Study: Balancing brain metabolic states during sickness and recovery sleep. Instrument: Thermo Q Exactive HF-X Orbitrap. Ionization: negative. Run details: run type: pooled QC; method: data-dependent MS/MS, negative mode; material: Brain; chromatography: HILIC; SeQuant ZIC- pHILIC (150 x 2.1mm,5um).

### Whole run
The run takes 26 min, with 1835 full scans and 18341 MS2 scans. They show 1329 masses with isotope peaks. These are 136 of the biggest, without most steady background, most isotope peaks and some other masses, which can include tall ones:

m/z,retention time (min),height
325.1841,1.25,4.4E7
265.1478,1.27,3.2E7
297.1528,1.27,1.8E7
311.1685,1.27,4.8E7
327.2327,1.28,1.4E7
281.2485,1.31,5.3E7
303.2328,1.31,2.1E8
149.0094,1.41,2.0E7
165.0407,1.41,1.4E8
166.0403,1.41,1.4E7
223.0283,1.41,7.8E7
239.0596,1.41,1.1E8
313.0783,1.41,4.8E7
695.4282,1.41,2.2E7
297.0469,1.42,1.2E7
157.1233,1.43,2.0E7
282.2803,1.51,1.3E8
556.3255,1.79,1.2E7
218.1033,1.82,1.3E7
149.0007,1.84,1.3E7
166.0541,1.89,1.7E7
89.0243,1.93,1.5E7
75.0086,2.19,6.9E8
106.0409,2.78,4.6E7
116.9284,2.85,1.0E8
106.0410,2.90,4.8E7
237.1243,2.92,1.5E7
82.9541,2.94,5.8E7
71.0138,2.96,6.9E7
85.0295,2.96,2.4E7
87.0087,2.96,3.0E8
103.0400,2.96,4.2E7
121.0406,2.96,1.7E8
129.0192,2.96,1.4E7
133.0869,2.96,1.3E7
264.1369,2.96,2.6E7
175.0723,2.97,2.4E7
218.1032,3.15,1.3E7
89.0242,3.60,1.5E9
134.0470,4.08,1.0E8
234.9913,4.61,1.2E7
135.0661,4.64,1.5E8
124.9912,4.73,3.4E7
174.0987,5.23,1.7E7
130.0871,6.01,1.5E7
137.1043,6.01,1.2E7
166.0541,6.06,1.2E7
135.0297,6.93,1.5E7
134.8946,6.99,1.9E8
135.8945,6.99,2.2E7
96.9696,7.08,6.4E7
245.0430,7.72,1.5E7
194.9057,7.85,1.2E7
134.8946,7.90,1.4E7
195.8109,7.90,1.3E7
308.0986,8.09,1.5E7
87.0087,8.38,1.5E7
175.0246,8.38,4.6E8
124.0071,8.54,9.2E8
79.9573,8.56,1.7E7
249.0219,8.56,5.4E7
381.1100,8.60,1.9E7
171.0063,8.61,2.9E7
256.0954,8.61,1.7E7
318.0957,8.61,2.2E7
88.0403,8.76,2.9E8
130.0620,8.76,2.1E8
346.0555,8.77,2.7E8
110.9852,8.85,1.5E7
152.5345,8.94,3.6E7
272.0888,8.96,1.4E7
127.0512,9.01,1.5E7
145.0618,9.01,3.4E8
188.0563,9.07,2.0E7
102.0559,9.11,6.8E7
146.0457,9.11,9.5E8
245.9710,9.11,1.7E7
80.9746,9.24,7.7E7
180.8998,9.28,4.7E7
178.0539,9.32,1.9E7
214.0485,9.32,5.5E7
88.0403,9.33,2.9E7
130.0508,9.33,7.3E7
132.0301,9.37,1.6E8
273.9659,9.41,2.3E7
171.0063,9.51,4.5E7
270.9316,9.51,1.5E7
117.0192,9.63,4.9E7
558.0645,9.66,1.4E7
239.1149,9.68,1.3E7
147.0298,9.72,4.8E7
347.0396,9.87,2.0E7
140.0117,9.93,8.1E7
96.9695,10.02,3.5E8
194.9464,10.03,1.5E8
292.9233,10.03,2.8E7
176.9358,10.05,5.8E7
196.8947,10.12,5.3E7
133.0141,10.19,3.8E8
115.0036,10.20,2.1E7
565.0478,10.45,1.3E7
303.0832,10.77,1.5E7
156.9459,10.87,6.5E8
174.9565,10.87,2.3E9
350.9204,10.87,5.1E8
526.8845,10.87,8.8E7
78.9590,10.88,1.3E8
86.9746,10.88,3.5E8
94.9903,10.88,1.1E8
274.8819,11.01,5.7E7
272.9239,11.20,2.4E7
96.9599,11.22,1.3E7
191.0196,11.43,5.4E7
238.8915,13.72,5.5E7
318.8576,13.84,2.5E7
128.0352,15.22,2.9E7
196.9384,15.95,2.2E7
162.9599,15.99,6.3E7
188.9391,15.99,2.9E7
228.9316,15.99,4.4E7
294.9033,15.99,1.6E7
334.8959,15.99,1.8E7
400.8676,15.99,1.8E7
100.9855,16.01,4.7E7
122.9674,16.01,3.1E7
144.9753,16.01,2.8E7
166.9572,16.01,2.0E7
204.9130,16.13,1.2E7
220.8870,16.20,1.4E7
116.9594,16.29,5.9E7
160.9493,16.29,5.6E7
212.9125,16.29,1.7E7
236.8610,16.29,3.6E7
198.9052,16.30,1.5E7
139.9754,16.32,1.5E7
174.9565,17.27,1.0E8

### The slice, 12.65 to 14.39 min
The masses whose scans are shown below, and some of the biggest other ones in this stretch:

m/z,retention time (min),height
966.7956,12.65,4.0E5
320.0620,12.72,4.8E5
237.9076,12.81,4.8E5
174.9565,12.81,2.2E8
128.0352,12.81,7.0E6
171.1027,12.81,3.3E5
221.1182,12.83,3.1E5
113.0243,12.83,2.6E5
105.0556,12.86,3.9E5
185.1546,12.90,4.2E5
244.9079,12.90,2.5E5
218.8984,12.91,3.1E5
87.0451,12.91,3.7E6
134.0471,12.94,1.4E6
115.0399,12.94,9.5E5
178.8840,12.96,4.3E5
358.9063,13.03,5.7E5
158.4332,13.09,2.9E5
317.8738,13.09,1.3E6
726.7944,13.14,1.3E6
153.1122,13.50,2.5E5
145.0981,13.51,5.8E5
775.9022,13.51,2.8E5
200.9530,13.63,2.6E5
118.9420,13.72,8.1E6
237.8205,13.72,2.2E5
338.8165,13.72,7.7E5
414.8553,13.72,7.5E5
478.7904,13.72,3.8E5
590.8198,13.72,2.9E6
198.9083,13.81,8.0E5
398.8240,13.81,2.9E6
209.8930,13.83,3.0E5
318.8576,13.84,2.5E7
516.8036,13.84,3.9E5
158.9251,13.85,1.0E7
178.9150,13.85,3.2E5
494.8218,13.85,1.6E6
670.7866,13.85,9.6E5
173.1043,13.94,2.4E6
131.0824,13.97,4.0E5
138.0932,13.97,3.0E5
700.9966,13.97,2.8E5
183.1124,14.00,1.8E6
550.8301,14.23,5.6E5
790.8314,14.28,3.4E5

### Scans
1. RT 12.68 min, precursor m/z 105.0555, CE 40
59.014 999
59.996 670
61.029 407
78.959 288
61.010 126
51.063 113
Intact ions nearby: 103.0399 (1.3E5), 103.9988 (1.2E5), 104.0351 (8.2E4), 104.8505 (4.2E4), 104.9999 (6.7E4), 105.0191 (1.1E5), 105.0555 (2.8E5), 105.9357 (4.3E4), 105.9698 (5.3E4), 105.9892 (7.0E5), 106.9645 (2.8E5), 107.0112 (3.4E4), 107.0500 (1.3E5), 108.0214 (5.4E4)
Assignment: Tentatively Diethylene glycol, OCCOCCO or a related isomer (C4H10O3, [M-H]-). Class: Organooxygen compounds.
Candidates for C4H10O3 [M-H]-, with the chance of each: Diethylene glycol, OCCOCCO, p=0.49; something else, p=0.51
Peak formulas, by exact mass: m/z 59.014 C2H3O2- loss of C2H6O; m/z 61.029 C2H5O2- loss of C2H4O

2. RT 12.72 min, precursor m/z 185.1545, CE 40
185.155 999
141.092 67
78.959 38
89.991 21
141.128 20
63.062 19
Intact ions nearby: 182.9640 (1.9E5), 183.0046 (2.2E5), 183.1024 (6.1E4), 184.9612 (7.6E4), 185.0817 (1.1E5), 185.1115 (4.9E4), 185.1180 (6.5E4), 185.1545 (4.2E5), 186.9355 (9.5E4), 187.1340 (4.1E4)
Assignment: Likely formula C11H22O2 ([M-H]-, ion C11H21O2-).
Candidates for C11H22O2 [M-H]-, with the chance of each: 2-butyl-4-methylhexanoic acid, CCCCC(CC(C)CC)C(=O)O, p=0.06; CCC(C)CC(C)CC(C)C(=O)O, p=0.05; CCC(CCCC(C)C)CC(=O)O (in silico), p=0.04; 2-ethyl-3-propylhexanoic acid, CCCC(CCC)C(CC)C(=O)O, p=0.04; something else, p=0.81
Peak formulas, by exact mass: m/z 141.092 C8H13O2- loss of C3H8; m/z 141.128 C9H17O- loss of C2H4O; m/z 185.155 C11H21O2- (precursor)

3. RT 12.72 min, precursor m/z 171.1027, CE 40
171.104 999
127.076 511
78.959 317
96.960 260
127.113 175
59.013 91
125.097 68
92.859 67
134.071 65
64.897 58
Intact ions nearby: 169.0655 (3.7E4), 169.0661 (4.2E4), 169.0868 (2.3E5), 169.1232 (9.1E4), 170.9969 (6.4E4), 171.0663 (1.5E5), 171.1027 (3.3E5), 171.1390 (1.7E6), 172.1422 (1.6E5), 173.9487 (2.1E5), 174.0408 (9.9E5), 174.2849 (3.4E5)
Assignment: Composition C9H15O3-; not identified further.
Peak formulas, by exact mass: m/z 59.013 C2H3O2-; m/z 125.097 C8H13O- loss of CH2O2; m/z 127.076 C7H11O2- loss of C2H4O; m/z 127.113 C8H15O- loss of CO2; m/z 171.104 C9H15O3- (precursor)

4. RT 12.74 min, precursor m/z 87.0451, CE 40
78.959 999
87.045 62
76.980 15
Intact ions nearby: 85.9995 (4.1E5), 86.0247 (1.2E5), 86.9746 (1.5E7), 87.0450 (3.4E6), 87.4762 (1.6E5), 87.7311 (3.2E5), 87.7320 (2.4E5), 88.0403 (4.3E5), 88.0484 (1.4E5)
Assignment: Best ion formula, uncertain: C4H7O2-. Some main peaks are unassigned, so the spectrum may be mixed. The spectrum may be mixed.

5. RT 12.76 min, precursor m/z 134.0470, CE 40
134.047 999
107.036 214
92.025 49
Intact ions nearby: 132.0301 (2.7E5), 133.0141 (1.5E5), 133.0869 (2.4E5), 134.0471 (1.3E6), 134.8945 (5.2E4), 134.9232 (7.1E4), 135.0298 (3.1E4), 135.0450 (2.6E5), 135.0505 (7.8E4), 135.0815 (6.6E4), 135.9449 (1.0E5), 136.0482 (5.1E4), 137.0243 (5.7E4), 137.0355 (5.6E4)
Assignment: Composition C5H4N5-; not identified further.
Peak formulas, by exact mass: m/z 92.025 C4H2N3- loss of CH2N2; m/z 107.036 C4H3N4- loss of HCN; m/z 134.047 C5H4N5- (precursor)

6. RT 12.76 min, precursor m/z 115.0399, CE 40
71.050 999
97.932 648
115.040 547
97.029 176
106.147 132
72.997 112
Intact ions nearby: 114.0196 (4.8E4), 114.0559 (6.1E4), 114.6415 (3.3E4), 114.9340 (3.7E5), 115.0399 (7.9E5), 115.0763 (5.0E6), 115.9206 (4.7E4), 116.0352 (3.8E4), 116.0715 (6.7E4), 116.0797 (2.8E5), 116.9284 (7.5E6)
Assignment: Likely formula C5H8O3 ([M-H]-, ion C5H7O3-).
Candidates for C5H8O3 [M-H]-, with the chance of each: Levulinic acid, CC(=O)CCC(=O)O, p=0.37; 5-oxopentanoate, O=CCCCC(=O)O, p=0.10; something else, p=0.53
Peak formulas, by exact mass: m/z 71.050 C4H7O- loss of CO2; m/z 97.029 C5H5O2- loss of H2O; m/z 115.040 C5H7O3- (precursor)

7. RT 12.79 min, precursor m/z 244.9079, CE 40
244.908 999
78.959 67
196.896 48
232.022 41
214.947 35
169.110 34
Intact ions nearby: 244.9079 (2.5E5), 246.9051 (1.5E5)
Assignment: Best ion formula, uncertain: C8Cl3N2O-.

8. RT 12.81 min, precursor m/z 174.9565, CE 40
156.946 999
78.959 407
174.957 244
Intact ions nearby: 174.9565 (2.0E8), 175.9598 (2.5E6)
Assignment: Likely Medronic acid, O=P(O)(O)CP(=O)(O)O (CH6O6P2, [M-H]-). Class: Organic phosphonic acids and derivatives.
Candidates for CH6O6P2 [M-H]-, with the chance of each: Medronic acid, O=P(O)(O)CP(=O)(O)O, p=0.81; something else, p=0.19
Peak formulas, by exact mass: m/z 78.959 O3P- metaphosphate; m/z 156.946 CH3O5P2- loss of H2O; m/z 174.957 CH5O6P2- (precursor)

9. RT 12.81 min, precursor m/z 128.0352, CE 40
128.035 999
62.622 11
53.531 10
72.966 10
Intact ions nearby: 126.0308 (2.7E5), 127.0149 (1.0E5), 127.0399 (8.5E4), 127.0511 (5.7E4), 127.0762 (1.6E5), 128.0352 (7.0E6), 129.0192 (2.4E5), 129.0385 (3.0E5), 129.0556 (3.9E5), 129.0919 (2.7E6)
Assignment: Composition C5H6NO3-; not identified further. A better scan would help confirm this.

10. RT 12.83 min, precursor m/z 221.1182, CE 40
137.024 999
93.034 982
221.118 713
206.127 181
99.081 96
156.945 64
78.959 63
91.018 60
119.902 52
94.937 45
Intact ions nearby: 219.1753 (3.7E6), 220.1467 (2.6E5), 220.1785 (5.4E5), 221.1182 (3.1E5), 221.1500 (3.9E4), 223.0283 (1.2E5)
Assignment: Tentatively Hexyl salicylate, CCCCCCOC(=O)c1ccccc1O or a related isomer (C13H18O3, [M-H]-). Class: Benzene and substituted derivatives.
Candidates for C13H18O3 [M-H]-, with the chance of each: Hexyl salicylate, CCCCCCOC(=O)c1ccccc1O, p=0.39; something else, p=0.61
Peak formulas, by exact mass: m/z 93.034 C6H5O-; m/z 99.081 C6H11O-; m/z 137.024 C7H5O3- loss of C6H12; m/z 221.118 C13H17O3- (precursor)

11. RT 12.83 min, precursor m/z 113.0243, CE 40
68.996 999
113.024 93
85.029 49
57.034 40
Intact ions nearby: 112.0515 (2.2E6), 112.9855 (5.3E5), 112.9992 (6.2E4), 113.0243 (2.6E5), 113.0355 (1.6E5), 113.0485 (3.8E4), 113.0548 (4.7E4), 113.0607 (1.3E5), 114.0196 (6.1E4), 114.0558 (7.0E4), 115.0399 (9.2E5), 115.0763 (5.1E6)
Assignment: Likely formula C5H6O3 ([M-H]-, ion C5H5O3-). Some main peaks are unassigned, so the spectrum may be mixed. The spectrum may be mixed.

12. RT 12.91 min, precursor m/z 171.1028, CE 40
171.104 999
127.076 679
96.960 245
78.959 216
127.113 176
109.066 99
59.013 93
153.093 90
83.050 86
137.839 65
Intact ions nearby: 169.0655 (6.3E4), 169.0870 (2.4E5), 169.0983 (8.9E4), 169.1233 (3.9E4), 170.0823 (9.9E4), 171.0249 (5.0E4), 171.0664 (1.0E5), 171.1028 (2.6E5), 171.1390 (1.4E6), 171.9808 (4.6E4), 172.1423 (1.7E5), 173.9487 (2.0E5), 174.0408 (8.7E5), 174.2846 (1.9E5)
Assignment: Composition C9H15O3-; not identified further.
Peak formulas, by exact mass: m/z 59.013 C2H3O2-; m/z 83.050 C5H7O- loss of C4H8O2; m/z 109.066 C7H9O- loss of C2H6O2; m/z 127.076 C7H11O2- loss of C2H4O; m/z 127.113 C8H15O- loss of CO2; m/z 153.093 C9H13O2- loss of H2O; m/z 171.104 C9H15O3- (precursor)

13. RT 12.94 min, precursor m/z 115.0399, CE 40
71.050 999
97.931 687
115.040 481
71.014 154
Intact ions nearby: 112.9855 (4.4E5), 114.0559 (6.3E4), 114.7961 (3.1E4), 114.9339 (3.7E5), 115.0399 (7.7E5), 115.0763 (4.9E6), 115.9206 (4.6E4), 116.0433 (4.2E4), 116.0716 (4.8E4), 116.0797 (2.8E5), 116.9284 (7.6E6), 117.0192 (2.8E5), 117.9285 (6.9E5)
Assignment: Likely formula C5H8O3 ([M-H]-, ion C5H7O3-).
Candidates for C5H8O3 [M-H]-, with the chance of each: Levulinic acid, CC(=O)CCC(=O)O, p=0.21; 3-Oxopentanoic acid, CCC(=O)CC(=O)O, p=0.06; 5-oxopentanoate, O=CCCCC(=O)O, p=0.05; something else, p=0.68
Peak formulas, by exact mass: m/z 71.014 C3H3O2- loss of C2H4O; m/z 71.050 C4H7O- loss of CO2; m/z 115.040 C5H7O3- (precursor)

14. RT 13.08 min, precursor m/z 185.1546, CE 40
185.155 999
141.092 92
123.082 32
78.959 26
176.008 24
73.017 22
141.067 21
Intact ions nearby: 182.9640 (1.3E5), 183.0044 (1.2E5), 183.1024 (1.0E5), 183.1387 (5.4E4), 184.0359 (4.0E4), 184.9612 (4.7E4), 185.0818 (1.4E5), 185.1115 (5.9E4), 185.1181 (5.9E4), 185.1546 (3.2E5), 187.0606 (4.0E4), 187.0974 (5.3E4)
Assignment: Likely formula C11H22O2 ([M-H]-, ion C11H21O2-). Class: Fatty Acyls.
Peak formulas, by exact mass: m/z 123.082 C8H11O-; m/z 141.092 C8H13O2- loss of C3H8; m/z 185.155 C11H21O2- (precursor)

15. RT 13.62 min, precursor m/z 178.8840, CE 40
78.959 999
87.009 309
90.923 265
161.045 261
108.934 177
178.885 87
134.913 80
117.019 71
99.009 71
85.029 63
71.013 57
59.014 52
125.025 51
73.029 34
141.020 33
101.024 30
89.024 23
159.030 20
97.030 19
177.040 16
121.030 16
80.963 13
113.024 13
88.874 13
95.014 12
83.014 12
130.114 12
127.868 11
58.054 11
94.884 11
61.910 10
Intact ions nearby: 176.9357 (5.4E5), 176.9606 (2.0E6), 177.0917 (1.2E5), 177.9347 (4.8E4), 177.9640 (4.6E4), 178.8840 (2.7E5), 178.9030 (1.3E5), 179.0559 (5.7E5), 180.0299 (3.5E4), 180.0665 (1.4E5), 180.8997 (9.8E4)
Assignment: No annotation. The spectrum may be mixed.

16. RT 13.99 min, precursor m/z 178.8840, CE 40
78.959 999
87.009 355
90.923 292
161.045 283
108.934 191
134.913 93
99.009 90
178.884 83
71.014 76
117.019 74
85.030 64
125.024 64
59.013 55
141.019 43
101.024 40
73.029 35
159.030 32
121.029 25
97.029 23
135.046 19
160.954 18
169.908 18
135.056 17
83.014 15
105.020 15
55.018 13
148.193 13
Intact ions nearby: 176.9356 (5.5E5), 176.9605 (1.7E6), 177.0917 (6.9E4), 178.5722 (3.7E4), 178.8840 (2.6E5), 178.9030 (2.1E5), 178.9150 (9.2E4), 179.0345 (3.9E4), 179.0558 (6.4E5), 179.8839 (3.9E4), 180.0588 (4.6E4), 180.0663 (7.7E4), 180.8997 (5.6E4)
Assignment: No confident match or formula. The spectrum may be mixed.

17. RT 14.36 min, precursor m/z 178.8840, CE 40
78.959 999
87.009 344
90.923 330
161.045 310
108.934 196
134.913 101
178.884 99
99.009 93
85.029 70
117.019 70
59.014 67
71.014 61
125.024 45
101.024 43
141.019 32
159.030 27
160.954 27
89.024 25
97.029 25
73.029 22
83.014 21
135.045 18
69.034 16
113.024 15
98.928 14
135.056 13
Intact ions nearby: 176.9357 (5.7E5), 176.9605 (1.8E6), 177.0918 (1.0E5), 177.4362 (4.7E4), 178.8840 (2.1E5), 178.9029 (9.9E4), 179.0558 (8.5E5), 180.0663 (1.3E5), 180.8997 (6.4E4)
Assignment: No confident match or formula. The spectrum may be mixed.

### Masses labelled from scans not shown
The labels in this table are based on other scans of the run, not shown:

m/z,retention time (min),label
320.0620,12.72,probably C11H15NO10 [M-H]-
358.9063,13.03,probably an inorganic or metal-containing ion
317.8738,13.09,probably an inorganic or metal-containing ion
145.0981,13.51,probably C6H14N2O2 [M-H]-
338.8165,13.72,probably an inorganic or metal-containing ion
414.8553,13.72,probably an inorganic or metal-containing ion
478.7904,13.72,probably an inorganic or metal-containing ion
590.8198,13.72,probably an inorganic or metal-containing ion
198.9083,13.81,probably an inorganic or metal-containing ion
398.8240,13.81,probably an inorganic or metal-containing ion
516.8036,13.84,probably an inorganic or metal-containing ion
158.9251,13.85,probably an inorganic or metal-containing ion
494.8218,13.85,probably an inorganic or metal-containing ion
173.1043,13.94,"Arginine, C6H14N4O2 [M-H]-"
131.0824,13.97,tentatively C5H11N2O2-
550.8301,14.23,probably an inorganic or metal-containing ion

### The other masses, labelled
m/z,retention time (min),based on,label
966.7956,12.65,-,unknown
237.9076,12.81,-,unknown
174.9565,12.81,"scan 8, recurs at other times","likely Medronic acid, CH6O6P2 [M-H]- (perhaps background, or a peak's tail)"
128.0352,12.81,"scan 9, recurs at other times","probably C5H6NO3- (perhaps background, or a peak's tail)"
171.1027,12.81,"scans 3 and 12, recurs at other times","C9H15O3- (perhaps background, or a peak's tail)"
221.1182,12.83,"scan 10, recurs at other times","tentatively Hexyl salicylate or an isomer, C13H18O3 [M-H]- (perhaps background, or a peak's tail)"
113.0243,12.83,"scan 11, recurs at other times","probably C5H6O3 [M-H]- (the spectrum may be mixed) (perhaps background, or a peak's tail)"
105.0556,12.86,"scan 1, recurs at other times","tentatively Diethylene glycol or an isomer, C4H10O3 [M-H]-, usually a lab contaminant (perhaps background, or a peak's tail)"
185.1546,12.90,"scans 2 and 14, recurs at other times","probably C11H22O2 [M-H]- (perhaps background, or a peak's tail)"
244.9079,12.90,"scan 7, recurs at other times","tentatively C8Cl3N2O- (perhaps background, or a peak's tail)"
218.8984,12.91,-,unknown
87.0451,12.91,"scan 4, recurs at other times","tentatively C4H7O2- (the spectrum may be mixed) (perhaps background, or a peak's tail)"
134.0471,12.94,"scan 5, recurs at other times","C5H4N5- (perhaps background, or a peak's tail)"
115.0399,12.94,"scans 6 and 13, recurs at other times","probably C5H8O3 [M-H]- (perhaps background, or a peak's tail)"
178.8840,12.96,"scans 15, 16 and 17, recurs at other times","unknown (perhaps background, or a peak's tail)"
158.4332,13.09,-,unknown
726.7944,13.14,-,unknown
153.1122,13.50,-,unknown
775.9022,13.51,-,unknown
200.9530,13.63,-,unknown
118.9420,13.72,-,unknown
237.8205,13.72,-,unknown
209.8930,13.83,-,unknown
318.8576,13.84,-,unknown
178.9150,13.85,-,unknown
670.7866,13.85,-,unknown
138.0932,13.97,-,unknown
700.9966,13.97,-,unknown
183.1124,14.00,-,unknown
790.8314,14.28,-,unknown